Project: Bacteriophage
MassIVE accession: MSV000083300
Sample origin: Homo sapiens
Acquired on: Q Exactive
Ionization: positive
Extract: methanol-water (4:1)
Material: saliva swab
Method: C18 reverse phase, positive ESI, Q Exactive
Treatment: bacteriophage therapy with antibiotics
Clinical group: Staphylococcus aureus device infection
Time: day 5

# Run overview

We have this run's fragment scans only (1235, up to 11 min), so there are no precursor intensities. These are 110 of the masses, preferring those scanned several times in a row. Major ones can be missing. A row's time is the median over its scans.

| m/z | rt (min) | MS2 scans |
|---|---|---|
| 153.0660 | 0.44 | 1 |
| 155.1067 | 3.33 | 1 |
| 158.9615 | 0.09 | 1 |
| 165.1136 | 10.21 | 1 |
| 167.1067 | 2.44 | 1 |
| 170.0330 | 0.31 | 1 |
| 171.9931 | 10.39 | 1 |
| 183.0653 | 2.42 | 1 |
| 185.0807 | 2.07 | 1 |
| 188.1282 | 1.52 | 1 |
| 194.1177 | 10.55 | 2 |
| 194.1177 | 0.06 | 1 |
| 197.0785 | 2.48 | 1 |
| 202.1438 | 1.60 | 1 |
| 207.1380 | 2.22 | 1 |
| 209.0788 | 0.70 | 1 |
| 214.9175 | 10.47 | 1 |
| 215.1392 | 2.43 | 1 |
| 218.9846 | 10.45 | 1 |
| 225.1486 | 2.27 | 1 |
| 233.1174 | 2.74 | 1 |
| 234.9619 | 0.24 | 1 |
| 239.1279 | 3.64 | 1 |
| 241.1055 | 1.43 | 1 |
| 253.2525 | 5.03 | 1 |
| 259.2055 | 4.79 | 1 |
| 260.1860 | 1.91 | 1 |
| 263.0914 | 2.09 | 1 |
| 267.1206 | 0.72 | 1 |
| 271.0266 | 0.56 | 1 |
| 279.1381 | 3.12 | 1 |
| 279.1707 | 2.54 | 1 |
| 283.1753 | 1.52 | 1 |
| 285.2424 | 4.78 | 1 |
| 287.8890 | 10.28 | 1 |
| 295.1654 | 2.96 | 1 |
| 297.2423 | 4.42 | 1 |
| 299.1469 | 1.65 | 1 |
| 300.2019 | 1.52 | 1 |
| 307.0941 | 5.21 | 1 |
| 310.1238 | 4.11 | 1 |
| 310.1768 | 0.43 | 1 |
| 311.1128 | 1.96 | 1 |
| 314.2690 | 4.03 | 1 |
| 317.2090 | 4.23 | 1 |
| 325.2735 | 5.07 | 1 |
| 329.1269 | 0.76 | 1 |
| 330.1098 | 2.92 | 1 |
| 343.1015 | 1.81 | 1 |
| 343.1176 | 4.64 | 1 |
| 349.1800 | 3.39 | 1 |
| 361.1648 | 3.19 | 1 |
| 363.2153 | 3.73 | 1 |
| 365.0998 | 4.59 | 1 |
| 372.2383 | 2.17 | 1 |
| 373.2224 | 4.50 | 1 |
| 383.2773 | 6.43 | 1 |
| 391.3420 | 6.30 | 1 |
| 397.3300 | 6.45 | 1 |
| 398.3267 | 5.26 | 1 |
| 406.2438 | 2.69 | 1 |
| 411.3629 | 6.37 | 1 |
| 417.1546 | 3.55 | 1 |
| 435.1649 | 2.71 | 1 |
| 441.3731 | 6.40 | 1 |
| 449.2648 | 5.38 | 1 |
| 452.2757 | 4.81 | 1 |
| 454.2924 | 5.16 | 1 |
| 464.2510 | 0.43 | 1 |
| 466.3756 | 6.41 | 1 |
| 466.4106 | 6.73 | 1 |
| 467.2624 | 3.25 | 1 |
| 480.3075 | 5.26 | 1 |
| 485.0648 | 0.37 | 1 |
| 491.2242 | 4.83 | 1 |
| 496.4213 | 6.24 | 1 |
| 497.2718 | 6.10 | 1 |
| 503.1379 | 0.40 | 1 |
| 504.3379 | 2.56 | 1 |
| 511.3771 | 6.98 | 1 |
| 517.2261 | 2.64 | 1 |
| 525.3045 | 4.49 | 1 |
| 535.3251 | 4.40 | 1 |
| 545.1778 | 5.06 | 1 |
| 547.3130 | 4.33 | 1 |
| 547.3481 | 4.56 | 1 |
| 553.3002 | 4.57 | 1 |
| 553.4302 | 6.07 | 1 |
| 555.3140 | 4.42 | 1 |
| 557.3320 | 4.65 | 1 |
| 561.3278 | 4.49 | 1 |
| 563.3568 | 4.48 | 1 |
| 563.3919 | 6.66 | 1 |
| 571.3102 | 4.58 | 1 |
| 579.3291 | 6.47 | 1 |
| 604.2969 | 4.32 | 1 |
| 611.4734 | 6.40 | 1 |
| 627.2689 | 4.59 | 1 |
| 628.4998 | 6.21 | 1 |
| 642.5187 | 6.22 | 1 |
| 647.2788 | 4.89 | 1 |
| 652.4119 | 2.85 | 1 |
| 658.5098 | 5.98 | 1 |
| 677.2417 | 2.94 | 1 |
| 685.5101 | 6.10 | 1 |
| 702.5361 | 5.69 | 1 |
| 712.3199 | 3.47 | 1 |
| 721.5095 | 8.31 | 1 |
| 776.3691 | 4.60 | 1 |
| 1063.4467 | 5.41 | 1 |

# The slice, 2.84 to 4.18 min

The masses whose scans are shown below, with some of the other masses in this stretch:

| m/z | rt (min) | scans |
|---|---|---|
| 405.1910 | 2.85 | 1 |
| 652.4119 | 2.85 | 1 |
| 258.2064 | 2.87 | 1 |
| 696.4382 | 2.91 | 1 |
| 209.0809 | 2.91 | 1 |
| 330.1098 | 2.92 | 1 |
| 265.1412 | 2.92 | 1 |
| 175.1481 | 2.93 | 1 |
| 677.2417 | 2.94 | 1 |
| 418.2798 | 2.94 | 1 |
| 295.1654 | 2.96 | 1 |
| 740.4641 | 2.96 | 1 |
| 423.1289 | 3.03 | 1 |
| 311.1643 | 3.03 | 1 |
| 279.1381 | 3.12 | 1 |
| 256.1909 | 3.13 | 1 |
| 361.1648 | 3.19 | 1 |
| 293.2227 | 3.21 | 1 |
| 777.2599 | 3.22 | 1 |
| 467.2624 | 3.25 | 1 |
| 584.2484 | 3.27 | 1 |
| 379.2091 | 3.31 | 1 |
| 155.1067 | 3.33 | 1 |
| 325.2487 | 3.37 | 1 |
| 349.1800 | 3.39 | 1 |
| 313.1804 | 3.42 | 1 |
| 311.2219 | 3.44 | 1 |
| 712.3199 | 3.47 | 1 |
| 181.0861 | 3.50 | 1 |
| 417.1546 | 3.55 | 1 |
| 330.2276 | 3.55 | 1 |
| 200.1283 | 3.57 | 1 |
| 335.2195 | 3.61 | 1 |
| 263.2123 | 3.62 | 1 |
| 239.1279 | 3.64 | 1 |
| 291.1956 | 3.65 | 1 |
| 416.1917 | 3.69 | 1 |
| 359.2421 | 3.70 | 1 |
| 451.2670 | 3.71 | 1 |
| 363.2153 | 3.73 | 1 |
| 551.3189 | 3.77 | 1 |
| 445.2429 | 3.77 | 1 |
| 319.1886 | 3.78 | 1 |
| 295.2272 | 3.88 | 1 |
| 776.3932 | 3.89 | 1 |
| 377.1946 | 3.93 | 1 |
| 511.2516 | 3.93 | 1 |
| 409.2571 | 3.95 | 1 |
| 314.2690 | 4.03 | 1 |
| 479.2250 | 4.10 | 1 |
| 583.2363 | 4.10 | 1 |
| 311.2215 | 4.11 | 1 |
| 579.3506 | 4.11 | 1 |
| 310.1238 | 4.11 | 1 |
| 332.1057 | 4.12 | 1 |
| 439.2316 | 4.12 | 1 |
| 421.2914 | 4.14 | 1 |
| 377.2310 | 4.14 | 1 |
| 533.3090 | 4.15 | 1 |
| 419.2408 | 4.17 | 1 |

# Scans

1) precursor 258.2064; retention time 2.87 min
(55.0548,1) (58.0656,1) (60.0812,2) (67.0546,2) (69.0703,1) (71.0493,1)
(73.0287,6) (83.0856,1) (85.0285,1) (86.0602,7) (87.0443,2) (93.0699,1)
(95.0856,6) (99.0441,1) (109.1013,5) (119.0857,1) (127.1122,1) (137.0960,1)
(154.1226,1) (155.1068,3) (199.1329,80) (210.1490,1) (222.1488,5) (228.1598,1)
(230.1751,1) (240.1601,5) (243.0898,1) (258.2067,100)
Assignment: The ion is C14H28NO3+. Estimated probability 0.95.
Peak formulas, by exact mass:
  258.2067 precursor
  199.1329 C11H19O3+ (loss of C3H9N)
  109.1013 C8H13+ (loss of C6H15NO3)
  95.0856 C7H11+ (loss of C7H17NO3)
  86.0602 C4H8NO+ (loss of C10H20O2)
  73.0287 C3H5O2+ (loss of C11H23NO)
Chance of each structure for C14H28NO3 [M]+:
  CC(=O)CCCCCCC(=O)OCC[N+](C)(C)C (in silico): 12%
  C[N+](C)(C)CCOC(=O)CCCCCCCC=O (in silico): 5%
  none of these: 83%

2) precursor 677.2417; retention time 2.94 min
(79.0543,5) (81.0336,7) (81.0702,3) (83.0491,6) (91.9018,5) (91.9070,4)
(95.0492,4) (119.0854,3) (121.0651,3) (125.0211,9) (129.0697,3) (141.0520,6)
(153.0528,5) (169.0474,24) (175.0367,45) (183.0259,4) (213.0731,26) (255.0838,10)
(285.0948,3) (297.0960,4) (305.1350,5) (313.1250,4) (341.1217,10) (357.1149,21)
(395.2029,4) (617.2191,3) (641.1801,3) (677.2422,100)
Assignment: Ion formula probably C31H42NaO15+. Estimated probability 0.87.
Peak formulas, by exact mass:
  677.2422 precursor
  617.2191 C29H38NaO13+ (loss of C2H4O2)
  357.1149 C14H22NaO9+
  341.1217 C14H22NaO8+
  313.1250 C13H22NaO7+
  285.0948 C11H18NaO7+
  255.0838 C10H16NaO6+
  213.0731 C8H14NaO5+
  183.0259 C6H8NaO5+
  175.0367 C8H8NaO3+
  169.0474 C6H10NaO4+
  153.0528 C6H10NaO3+
  141.0520 C5H10NaO3+
  129.0697 C10H9+
  125.0211 C4H6NaO3+
  121.0651 C8H9O+
  119.0854 C9H11+
  95.0492 C6H7O+
  83.0491 C5H7O+
  81.0702 C6H9+
  81.0336 C5H5O+
  79.0543 C6H7+

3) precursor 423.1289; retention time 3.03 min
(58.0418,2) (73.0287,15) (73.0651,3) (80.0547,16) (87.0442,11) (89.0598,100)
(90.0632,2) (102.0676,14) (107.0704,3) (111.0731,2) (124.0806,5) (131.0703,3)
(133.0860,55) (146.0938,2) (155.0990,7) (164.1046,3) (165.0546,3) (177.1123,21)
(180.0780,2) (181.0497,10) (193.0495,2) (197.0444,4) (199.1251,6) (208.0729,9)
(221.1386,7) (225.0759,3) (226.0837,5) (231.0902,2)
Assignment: C20H23O10+; most likely C20H22O10 as [M+H]+. No structure assigned. Estimated probability 0.83.
Peak formulas, by exact mass:
  181.0497 C9H9O4+
  177.1123 C8H17O4+
  133.0860 C6H13O3+
  89.0598 C4H9O2+
  87.0442 C4H7O2+
  73.0287 C3H5O2+
Chance of each structure for C20H22O10 [M+H]+:
  COc1cc(C(=O)C(CO)Oc2c(OC)cc(C(=O)O)cc2OC)cc(OC)c1O: 44%
  none of these: 56%

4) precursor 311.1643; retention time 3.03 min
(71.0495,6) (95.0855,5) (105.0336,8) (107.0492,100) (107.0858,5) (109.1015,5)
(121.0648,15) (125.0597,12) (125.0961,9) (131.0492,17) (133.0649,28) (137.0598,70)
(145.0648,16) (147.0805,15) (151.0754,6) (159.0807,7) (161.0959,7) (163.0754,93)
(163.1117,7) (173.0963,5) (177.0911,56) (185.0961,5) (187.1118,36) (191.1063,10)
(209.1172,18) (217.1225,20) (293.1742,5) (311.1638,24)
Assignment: The ion is C20H23O3+. Estimated probability 1.00.
Peak formulas, by exact mass:
  311.1638 precursor
  217.1225 C14H17O2+ (loss of C6H6O)
  209.1172 C12H17O3+ (loss of C8H6)
  191.1063 C12H15O2+ (loss of C8H8O)
  187.1118 C13H15O+ (loss of C7H8O2)
  185.0961 C13H13O+ (loss of C7H10O2)
  177.0911 C11H13O2+ (loss of C9H10O)
  173.0963 C12H13O+ (loss of C8H10O2)
  163.1117 C11H15O+ (loss of C9H8O2)
  163.0754 C10H11O2+ (loss of C10H12O)
  161.0959 C11H13O+ (loss of C9H10O2)
  159.0807 C11H11O+ (loss of C9H12O2)
  151.0754 C9H11O2+ (loss of C11H12O)
  147.0805 C10H11O+ (loss of C10H12O2)
  145.0648 C10H9O+ (loss of C10H14O2)
  137.0598 C8H9O2+ (loss of C12H14O)
  133.0649 C9H9O+ (loss of C11H14O2)
  131.0492 C9H7O+ (loss of C11H16O2)
  125.0961 C8H13O+ (loss of C12H10O2)
  125.0597 C7H9O2+ (loss of C13H14O)
  121.0648 C8H9O+ (loss of C12H14O2)
  109.1015 C8H13+
  107.0858 C8H11+
  107.0492 C7H7O+
  105.0336 C7H5O+
  95.0855 C7H11+
  71.0495 C4H7O+

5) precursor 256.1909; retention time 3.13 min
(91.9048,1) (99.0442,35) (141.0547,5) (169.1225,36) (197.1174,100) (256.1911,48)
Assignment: Ion formula probably C14H26NO3+. Estimated probability 0.73.
Peak formulas, by exact mass:
  256.1911 precursor
  197.1174 C11H17O3+ (loss of C3H9N)
  169.1225 C10H17O2+ (loss of C4H9NO)
  141.0547 C7H9O3+ (loss of C7H17N)
  99.0442 C5H7O2+ (loss of C9H19NO)

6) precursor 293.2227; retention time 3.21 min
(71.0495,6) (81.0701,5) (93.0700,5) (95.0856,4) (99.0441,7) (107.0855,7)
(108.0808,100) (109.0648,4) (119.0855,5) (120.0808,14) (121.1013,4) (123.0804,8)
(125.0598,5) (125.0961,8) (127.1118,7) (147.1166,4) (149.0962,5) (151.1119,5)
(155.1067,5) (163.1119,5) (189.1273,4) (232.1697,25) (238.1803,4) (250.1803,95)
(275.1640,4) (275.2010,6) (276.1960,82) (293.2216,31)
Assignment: Best formula C17H28N2O2 as [M+H]+; not identified further.
Peak formulas, by exact mass:
  293.2216 precursor
  276.1960 C17H26NO2+ (loss of NH3)
  250.1803 C15H24NO2+ (loss of C2H5N)
  238.1803 C14H24NO2+ (loss of C3H5N)
  232.1697 C15H22NO+ (loss of C2H7NO)
  163.1119 C11H15O+ (loss of C6H14N2O)
  155.1067 C9H15O2+ (loss of C8H14N2)
  151.1119 C10H15O+ (loss of C7H14N2O)
  149.0962 C10H13O+ (loss of C7H16N2O)
  127.1118 C8H15O+ (loss of C9H14N2O)
  125.0961 C8H13O+ (loss of C9H16N2O)
  125.0598 C7H9O2+ (loss of C10H20N2)
  123.0804 C8H11O+ (loss of C9H18N2O)
  121.1013 C9H13+ (loss of C8H16N2O2)
  120.0808 C8H10N+ (loss of C9H19NO2)
  119.0855 C9H11+ (loss of C8H18N2O2)
  108.0808 C7H10N+ (loss of C10H19NO2)
  107.0855 C8H11+ (loss of C9H18N2O2)
  99.0441 C5H7O2+ (loss of C12H22N2)
  95.0856 C7H11+ (loss of C10H18N2O2)
  93.0700 C7H9+
  81.0701 C6H9+
  71.0495 C4H7O+

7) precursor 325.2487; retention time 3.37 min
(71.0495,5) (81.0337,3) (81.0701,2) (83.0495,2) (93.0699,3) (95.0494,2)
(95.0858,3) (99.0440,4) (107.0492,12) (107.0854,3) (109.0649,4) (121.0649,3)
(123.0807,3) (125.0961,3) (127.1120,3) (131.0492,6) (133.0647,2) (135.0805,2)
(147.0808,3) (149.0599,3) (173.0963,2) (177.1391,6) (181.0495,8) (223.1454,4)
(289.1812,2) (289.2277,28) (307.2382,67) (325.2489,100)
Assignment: C18H33N2O3+; most likely C18H32N2O3 as [M+H]+. No structure assigned. Estimated probability 0.74.
Peak formulas, by exact mass:
  325.2489 precursor
  307.2382 C18H31N2O2+ (loss of H2O)
  289.2277 C18H29N2O+ (loss of 2 H2O)
  177.1391 C11H17N2+ (loss of C7H16O3)
  149.0599 C9H9O2+
  131.0492 C9H7O+
  125.0961 C8H13O+
  123.0807 C8H11O+
  121.0649 C8H9O+
  109.0649 C7H9O+
  107.0492 C7H7O+
  99.0440 C5H7O2+
  95.0858 C7H11+
  93.0699 C7H9+
  71.0495 C4H7O+

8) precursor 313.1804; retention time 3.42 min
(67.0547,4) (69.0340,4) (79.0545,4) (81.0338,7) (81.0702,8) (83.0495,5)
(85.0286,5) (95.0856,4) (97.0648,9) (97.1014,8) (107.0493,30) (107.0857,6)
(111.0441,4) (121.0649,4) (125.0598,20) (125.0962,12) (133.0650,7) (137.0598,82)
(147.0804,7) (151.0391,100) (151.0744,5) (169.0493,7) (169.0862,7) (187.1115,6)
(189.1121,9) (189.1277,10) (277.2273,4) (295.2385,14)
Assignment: Ion formula probably C20H25O3+. Estimated probability 0.85.
Peak formulas, by exact mass:
  189.1277 C13H17O+ (loss of C7H8O2)
  187.1115 C13H15O+ (loss of C7H10O2)
  169.0862 C9H13O3+ (loss of C11H12)
  151.0391 C8H7O3+ (loss of C12H18)
  147.0804 C10H11O+ (loss of C10H14O2)
  137.0598 C8H9O2+ (loss of C12H16O)
  133.0650 C9H9O+ (loss of C11H16O2)
  125.0962 C8H13O+ (loss of C12H12O2)
  125.0598 C7H9O2+ (loss of C13H16O)
  121.0649 C8H9O+ (loss of C12H16O2)
  107.0857 C8H11+
  107.0493 C7H7O+
  97.1014 C7H13+
  97.0648 C6H9O+
  95.0856 C7H11+
  85.0286 C4H5O2+
  83.0495 C5H7O+
  81.0702 C6H9+
  81.0338 C5H5O+
  69.0340 C4H5O+

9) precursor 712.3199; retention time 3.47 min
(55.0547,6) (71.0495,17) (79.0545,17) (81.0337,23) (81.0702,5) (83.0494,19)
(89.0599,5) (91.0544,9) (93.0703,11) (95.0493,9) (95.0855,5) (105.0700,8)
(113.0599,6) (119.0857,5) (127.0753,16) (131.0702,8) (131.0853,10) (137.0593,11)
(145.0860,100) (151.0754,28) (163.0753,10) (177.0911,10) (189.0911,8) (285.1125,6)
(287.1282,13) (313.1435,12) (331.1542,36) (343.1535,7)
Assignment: Ion formula probably C34H50NO15+. Estimated probability 0.77.
Peak formulas, by exact mass:
  343.1535 C20H23O5+
  331.1542 C19H23O5+
  313.1435 C19H21O4+
  287.1282 C17H19O4+
  285.1125 C17H17O4+
  189.0911 C12H13O2+
  177.0911 C11H13O2+
  163.0753 C10H11O2+
  151.0754 C9H11O2+
  145.0860 C7H13O3+
  137.0593 C8H9O2+
  131.0853 C10H11+
  131.0702 C6H11O3+
  127.0753 C7H11O2+
  119.0857 C9H11+
  113.0599 C6H9O2+
  105.0700 C8H9+
  95.0855 C7H11+
  95.0493 C6H7O+
  93.0703 C7H9+
  91.0544 C7H7+
  89.0599 C4H9O2+
  83.0494 C5H7O+
  81.0702 C6H9+
  81.0337 C5H5O+
  79.0545 C6H7+
  71.0495 C4H7O+
  55.0547 C4H7+

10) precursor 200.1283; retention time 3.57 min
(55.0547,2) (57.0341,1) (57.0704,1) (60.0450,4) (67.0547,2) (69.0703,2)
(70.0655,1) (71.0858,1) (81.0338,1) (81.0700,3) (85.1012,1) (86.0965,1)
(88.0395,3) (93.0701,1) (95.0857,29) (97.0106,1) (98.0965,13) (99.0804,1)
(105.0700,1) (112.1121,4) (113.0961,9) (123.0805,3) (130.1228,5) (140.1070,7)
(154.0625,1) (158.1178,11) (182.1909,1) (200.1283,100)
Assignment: The ion is C10H18NO3+. Estimated probability 0.95.
Peak formulas, by exact mass:
  200.1283 precursor
  158.1178 C8H16NO2+ (loss of C2H2O)
  140.1070 C8H14NO+ (loss of C2H4O2)
  130.1228 C7H16NO+ (loss of C3H2O2)
  123.0805 C8H11O+ (loss of C2H7NO2)
  113.0961 C7H13O+ (loss of C3H5NO2)
  112.1121 C7H14N+ (loss of C3H4O3)
  98.0965 C6H12N+ (loss of C4H6O3)
  95.0857 C7H11+ (loss of C3H7NO3)
  93.0701 C7H9+ (loss of C3H9NO3)
  88.0395 C3H6NO2+ (loss of C7H12O)
  86.0965 C5H12N+ (loss of C5H6O3)
  81.0700 C6H9+ (loss of C4H9NO3)
  81.0338 C5H5O+ (loss of C5H13NO2)
  70.0655 C4H8N+ (loss of C6H10O3)
  69.0703 C5H9+ (loss of C5H9NO3)
  67.0547 C5H7+ (loss of C5H11NO3)
  60.0450 C2H6NO+ (loss of C8H12O2)
  55.0547 C4H7+ (loss of C6H11NO3)

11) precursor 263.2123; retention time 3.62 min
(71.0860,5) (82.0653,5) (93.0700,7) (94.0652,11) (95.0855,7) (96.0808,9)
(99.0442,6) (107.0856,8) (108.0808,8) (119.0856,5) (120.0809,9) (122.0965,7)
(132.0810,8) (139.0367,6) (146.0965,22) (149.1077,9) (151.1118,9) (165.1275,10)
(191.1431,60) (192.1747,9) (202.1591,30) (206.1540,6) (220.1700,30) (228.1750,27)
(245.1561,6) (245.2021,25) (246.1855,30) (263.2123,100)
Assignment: Ion formula probably C16H27N2O+. Estimated probability 0.58.
Peak formulas, by exact mass:
  263.2123 precursor
  246.1855 C16H24NO+ (loss of NH3)
  245.2021 C16H25N2+ (loss of H2O)
  228.1750 C16H22N+ (loss of H2O + NH3)
  220.1700 C14H22NO+ (loss of C2H5N)
  206.1540 C13H20NO+ (loss of C3H7N)
  202.1591 C14H20N+ (loss of C2H7NO)
  192.1747 C13H22N+ (loss of C3H5NO)
  191.1431 C13H19O+ (loss of C3H8N2)
  165.1275 C11H17O+ (loss of C5H10N2)
  151.1118 C10H15O+ (loss of C6H12N2)
  149.1077 C9H13N2+ (loss of C7H14O)
  146.0965 C10H12N+ (loss of C6H15NO)
  132.0810 C9H10N+ (loss of C7H17NO)
  122.0965 C8H12N+ (loss of C8H15NO)
  120.0809 C8H10N+ (loss of C8H17NO)
  119.0856 C9H11+ (loss of C7H16N2O)
  108.0808 C7H10N+ (loss of C9H17NO)
  107.0856 C8H11+ (loss of C8H16N2O)
  96.0808 C6H10N+ (loss of C10H17NO)
  95.0855 C7H11+ (loss of C9H16N2O)
  94.0652 C6H8N+ (loss of C10H19NO)
  93.0700 C7H9+ (loss of C9H18N2O)
  82.0653 C5H8N+ (loss of C11H19NO)
  71.0860 C5H11+ (loss of C11H16N2O)

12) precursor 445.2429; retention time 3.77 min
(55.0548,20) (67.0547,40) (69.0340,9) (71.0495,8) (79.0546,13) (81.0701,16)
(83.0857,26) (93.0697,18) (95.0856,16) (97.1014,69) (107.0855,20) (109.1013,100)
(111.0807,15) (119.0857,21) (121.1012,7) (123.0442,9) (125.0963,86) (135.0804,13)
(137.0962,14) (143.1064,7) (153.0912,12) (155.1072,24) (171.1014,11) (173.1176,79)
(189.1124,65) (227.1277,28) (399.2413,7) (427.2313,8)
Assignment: C22H37O9+; most likely C22H36O9 as [M+H]+. No structure assigned. Estimated probability 0.73.
Peak formulas, by exact mass:
  227.1277 C12H19O4+
  189.1124 C9H17O4+
  173.1176 C9H17O3+
  171.1014 C9H15O3+
  155.1072 C9H15O2+
  153.0912 C9H13O2+
  143.1064 C8H15O2+
  137.0962 C9H13O+
  135.0804 C9H11O+
  125.0963 C8H13O+
  123.0442 C7H7O2+
  121.1012 C9H13+
  119.0857 C9H11+
  111.0807 C7H11O+
  109.1013 C8H13+
  107.0855 C8H11+
  97.1014 C7H13+
  95.0856 C7H11+
  93.0697 C7H9+
  83.0857 C6H11+
  81.0701 C6H9+
  79.0546 C6H7+
  71.0495 C4H7O+
  69.0340 C4H5O+
  67.0547 C5H7+
  55.0548 C4H7+

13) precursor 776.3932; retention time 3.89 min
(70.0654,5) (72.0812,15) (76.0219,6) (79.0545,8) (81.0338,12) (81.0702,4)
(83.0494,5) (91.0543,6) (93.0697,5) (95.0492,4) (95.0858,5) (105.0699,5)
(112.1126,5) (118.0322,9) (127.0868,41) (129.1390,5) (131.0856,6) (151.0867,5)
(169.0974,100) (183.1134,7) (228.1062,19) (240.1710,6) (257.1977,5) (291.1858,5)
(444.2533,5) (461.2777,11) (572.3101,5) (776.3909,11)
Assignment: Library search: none. No formula scored well. By mass alone: 169.0974 C8H13N2O2+, 151.0867 C8H11N2O+, 131.0856 C10H11+, 127.0868 C6H11N2O+, 91.0543 C7H7+, 81.0338 C5H5O+, 79.0545 C6H7+, 72.0812 C4H10N+, 70.0654 C4H8N+.

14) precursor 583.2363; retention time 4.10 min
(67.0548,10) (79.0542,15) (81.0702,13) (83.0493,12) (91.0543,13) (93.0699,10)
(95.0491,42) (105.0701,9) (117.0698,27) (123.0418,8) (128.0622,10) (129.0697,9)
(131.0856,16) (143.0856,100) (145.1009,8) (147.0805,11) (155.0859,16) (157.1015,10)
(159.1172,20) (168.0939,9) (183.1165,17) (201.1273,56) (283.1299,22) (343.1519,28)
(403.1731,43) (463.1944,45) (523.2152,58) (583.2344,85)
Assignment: Ion formula probably C26H40NaO13+. Estimated probability 0.74.
Peak formulas, by exact mass:
  583.2344 precursor
  523.2152 C24H36NaO11+ (loss of C2H4O2)
  463.1944 C22H32NaO9+ (loss of C4H8O4)
  403.1731 C20H28NaO7+ (loss of C6H12O6)
  343.1519 C18H24NaO5+
  283.1299 C16H20NaO3+
  201.1273 C14H17O+
  183.1165 C14H15+
  159.1172 C12H15+
  157.1015 C12H13+
  155.0859 C12H11+
  147.0805 C10H11O+
  145.1009 C11H13+
  143.0856 C11H11+
  131.0856 C10H11+
  129.0697 C10H9+
  128.0622 C10H8+•
  123.0418 C5H8NaO2+
  117.0698 C9H9+
  105.0701 C8H9+
  95.0491 C6H7O+
  93.0699 C7H9+
  91.0543 C7H7+
  83.0493 C5H7O+
  81.0702 C6H9+
  79.0542 C6H7+
  67.0548 C5H7+

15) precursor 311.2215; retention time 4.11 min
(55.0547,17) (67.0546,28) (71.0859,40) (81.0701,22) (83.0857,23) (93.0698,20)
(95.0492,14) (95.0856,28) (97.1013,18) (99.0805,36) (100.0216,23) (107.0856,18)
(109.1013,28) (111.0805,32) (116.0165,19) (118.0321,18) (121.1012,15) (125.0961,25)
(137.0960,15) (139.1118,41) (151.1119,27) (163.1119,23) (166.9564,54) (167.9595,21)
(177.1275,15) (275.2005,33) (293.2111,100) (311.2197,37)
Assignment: Ion formula probably C18H31O4+. Estimated probability 0.59.
Peak formulas, by exact mass:
  311.2197 precursor
  293.2111 C18H29O3+ (loss of H2O)
  275.2005 C18H27O2+ (loss of 2 H2O)
  177.1275 C12H17O+ (loss of C6H14O3)
  163.1119 C11H15O+ (loss of C7H16O3)
  151.1119 C10H15O+ (loss of C8H16O3)
  139.1118 C9H15O+ (loss of C9H16O3)
  137.0960 C9H13O+ (loss of C9H18O3)
  125.0961 C8H13O+ (loss of C10H18O3)
  121.1012 C9H13+ (loss of C9H18O4)
  111.0805 C7H11O+
  109.1013 C8H13+
  107.0856 C8H11+
  99.0805 C6H11O+
  97.1013 C7H13+
  95.0856 C7H11+
  95.0492 C6H7O+
  93.0698 C7H9+
  83.0857 C6H11+
  81.0701 C6H9+
  71.0859 C5H11+
  67.0546 C5H7+
  55.0547 C4H7+

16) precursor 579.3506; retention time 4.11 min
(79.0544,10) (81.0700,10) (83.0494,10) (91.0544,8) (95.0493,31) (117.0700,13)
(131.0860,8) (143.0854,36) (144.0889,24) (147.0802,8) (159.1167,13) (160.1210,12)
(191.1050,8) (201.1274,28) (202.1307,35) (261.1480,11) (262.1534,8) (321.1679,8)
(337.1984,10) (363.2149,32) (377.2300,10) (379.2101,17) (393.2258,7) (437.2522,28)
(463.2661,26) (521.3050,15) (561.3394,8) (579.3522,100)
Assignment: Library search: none. No formula scored well. Neutral losses: H2O to 561.3394. By mass alone: 159.1167 C12H15+, 143.0854 C11H11+, 131.0860 C10H11+, 117.0700 C9H9+, 95.0493 C6H7O+, 91.0544 C7H7+, 83.0494 C5H7O+, 81.0700 C6H9+, 79.0544 C6H7+. Often a marker: 91.0544 (benzyl or tropylium); isomers are possible.

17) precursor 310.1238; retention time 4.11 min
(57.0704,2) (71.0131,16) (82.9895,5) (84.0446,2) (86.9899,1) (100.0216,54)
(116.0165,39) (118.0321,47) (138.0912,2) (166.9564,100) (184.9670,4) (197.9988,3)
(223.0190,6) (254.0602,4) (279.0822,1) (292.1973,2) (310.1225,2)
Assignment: Ion formula probably C12H25NO4PS+. Estimated probability 0.67.
Peak formulas, by exact mass:
  310.1225 precursor
  223.0190 C7H12O4PS+ (loss of C5H13N)
  166.9564 C3H4O4PS+ (loss of C9H21N)
  118.0321 C4H8NOS+ (loss of C8H17O3P)
  116.0165 C4H6NOS+ (loss of C8H19O3P)
  100.0216 C4H6NS+
  82.9895 H4O3P+
Chance of each structure for C12H24NO4PS [M+H]+:
  CCCCOP(=O)(OCCCC)SC=CC(=O)NC (in silico): 13%
  none of these: 87%

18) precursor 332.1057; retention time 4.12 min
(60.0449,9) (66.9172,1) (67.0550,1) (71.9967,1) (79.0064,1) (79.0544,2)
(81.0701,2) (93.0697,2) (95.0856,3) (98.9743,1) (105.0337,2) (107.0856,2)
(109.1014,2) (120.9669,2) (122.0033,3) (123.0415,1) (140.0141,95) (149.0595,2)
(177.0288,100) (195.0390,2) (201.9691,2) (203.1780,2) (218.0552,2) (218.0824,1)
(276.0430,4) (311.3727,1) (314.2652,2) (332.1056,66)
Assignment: Ion formula probably C12H24NNaO4PS+. Estimated probability 0.52.
Peak formulas, by exact mass:
  332.1056 precursor
  276.0430 C8H16NNaO4PS+ (loss of C4H8)
  177.0288 C4H11NaO4P+ (loss of C8H13NS)
  60.0449 C2H6NO+

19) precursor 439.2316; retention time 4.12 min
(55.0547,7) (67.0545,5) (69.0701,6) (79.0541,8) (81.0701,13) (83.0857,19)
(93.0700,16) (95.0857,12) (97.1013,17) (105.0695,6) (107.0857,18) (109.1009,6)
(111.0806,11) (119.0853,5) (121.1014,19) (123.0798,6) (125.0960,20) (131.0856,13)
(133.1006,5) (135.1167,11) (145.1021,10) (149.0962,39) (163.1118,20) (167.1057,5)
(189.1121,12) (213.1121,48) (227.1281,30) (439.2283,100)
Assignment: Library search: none. Formula candidates: C23H35O8+ 0.32. By mass alone: 163.1118 C11H15O+, 149.0962 C10H13O+, 135.1167 C10H15+, 131.0856 C10H11+, 125.0960 C8H13O+, 121.1014 C9H13+, 119.0853 C9H11+, 111.0806 C7H11O+, 109.1009 C8H13+, 107.0857 C8H11+, 105.0695 C8H9+, 97.1013 C7H13+, 95.0857 C7H11+, 93.0700 C7H9+, 83.0857 C6H11+, 81.0701 C6H9+, 79.0541 C6H7+, 69.0701 C5H9+, 67.0545 C5H7+, 55.0547 C4H7+.

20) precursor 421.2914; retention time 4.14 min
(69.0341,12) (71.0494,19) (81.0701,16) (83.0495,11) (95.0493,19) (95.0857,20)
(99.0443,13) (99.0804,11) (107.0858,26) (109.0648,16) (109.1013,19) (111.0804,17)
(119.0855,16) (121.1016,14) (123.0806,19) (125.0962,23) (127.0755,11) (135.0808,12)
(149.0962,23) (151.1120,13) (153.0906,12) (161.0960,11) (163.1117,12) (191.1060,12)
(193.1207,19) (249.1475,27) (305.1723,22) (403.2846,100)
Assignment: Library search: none. No formula scored well. By mass alone: 163.1117 C11H15O+, 151.1120 C10H15O+, 149.0962 C10H13O+, 135.0808 C9H11O+, 127.0755 C7H11O2+, 125.0962 C8H13O+, 123.0806 C8H11O+, 121.1016 C9H13+, 119.0855 C9H11+, 111.0804 C7H11O+, 109.1013 C8H13+, 109.0648 C7H9O+, 107.0858 C8H11+, 99.0804 C6H11O+, 99.0443 C5H7O2+, 95.0857 C7H11+, 95.0493 C6H7O+, 83.0495 C5H7O+, 81.0701 C6H9+, 71.0494 C4H7O+, 69.0341 C4H5O+.

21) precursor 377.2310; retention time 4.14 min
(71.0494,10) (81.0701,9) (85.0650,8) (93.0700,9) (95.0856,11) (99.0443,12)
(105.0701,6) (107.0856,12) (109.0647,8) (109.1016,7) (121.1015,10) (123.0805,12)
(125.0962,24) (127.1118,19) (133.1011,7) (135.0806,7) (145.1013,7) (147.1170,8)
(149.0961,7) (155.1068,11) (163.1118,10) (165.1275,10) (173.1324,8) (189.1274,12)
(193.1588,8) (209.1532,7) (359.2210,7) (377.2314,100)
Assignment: Ion formula probably C22H33O5+. Estimated probability 0.84.
Peak formulas, by exact mass:
  377.2314 precursor
  359.2210 C22H31O4+ (loss of H2O)
  209.1532 C13H21O2+ (loss of C9H12O3)
  193.1588 C13H21O+ (loss of C9H12O4)
  189.1274 C13H17O+ (loss of C9H16O4)
  173.1324 C13H17+
  165.1275 C11H17O+
  163.1118 C11H15O+
  155.1068 C9H15O2+
  149.0961 C10H13O+
  147.1170 C11H15+
  145.1013 C11H13+
  135.0806 C9H11O+
  133.1011 C10H13+
  127.1118 C8H15O+
  125.0962 C8H13O+
  123.0805 C8H11O+
  121.1015 C9H13+
  109.1016 C8H13+
  109.0647 C7H9O+
  107.0856 C8H11+
  105.0701 C8H9+
  99.0443 C5H7O2+
  95.0856 C7H11+
  93.0700 C7H9+
  85.0650 C5H9O+
  81.0701 C6H9+
  71.0494 C4H7O+

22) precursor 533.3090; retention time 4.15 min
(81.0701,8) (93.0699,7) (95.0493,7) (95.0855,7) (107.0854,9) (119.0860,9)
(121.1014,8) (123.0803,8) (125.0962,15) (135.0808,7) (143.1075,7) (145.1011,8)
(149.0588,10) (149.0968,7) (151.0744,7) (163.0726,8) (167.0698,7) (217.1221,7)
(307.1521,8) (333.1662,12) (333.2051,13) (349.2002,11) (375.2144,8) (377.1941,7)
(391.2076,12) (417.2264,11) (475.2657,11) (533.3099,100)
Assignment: Ion formula probably C28H46NaO8+. Another ion of the same compound would help confirm this. Estimated probability 0.58.
Peak formulas, by exact mass:
  533.3099 precursor
  475.2657 C25H40NaO7+ (loss of C3H6O)
  417.2264 C22H34NaO6+ (loss of C6H12O2)
  377.1941 C19H30NaO6+ (loss of C9H16O2)
  375.2144 C20H32NaO5+ (loss of C8H14O3)
  349.2002 C20H29O5+ (loss of C8H17NaO3)
  307.1521 C15H24NaO5+
  217.1221 C14H17O2+
  167.0698 C9H11O3+
  163.0726 C8H12NaO2+
  149.0968 C10H13O+
  145.1011 C11H13+
  143.1075 C8H15O2+
  135.0808 C9H11O+
  125.0962 C8H13O+
  123.0803 C8H11O+
  121.1014 C9H13+
  119.0860 C9H11+
  107.0854 C8H11+
  95.0855 C7H11+
  95.0493 C6H7O+
  93.0699 C7H9+
  81.0701 C6H9+

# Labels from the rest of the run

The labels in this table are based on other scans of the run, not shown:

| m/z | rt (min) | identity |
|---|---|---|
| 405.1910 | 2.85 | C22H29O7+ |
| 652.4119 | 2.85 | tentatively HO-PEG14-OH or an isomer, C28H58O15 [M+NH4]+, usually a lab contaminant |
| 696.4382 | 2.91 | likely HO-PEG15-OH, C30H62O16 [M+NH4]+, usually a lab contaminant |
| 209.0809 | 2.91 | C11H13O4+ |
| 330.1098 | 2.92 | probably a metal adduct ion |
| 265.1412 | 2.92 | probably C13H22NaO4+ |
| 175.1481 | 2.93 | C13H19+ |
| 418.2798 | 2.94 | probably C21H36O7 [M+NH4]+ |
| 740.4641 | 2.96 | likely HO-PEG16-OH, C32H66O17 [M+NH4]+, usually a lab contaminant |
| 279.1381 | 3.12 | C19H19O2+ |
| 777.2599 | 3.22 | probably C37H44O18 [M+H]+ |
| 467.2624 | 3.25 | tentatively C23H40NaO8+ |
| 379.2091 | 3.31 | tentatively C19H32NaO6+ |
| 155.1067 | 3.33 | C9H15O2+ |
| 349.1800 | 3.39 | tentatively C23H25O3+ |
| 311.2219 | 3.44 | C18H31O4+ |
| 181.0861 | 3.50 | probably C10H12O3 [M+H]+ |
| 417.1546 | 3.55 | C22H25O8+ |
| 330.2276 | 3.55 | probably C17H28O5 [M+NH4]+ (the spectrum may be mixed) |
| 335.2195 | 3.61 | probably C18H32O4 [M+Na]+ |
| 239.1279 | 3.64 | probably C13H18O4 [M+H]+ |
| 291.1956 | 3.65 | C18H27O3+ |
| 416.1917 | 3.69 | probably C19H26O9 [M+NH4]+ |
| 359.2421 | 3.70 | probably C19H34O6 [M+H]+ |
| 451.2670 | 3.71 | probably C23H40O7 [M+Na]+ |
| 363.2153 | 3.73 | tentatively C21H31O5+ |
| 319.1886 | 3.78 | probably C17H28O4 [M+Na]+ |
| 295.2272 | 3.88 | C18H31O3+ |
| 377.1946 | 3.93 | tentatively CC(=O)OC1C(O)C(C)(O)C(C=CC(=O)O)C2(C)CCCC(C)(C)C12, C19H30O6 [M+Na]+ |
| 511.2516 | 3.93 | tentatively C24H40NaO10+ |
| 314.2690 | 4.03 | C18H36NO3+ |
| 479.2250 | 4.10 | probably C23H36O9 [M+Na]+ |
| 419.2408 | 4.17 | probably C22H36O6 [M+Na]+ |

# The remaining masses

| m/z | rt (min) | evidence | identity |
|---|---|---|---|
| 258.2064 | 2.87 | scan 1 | C14H28NO3+ |
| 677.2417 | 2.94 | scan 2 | tentatively C31H42NaO15+ |
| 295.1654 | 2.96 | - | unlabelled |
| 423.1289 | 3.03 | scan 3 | probably C20H22O10 [M+H]+ |
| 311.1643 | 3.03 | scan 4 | C20H23O3+ |
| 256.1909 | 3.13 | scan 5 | tentatively C14H26NO3+ |
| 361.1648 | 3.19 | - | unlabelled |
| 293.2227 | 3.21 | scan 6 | probably C17H28N2O2 [M+H]+ |
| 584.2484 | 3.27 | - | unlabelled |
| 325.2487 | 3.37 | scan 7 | probably C18H32N2O3 [M+H]+ |
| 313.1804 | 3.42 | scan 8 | tentatively C20H25O3+ |
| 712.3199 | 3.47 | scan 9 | tentatively C34H50NO15+ |
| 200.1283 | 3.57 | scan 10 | C10H18NO3+ |
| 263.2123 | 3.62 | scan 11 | tentatively C16H27N2O+ |
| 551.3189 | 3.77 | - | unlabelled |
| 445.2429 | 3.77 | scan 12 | probably C22H36O9 [M+H]+ |
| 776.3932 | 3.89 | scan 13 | unlabelled |
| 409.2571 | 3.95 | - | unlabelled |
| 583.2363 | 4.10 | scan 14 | tentatively C26H40NaO13+ |
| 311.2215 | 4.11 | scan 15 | tentatively C18H31O4+ |
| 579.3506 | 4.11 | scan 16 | unlabelled |
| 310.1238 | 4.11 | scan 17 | tentatively C12H25NO4PS+ |
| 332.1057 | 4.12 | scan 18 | tentatively C12H24NNaO4PS+ |
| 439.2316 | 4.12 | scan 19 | unlabelled |
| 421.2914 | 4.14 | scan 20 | unlabelled |
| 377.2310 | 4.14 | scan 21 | tentatively C22H33O5+ |
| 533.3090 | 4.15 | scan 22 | tentatively C28H46NaO8+ |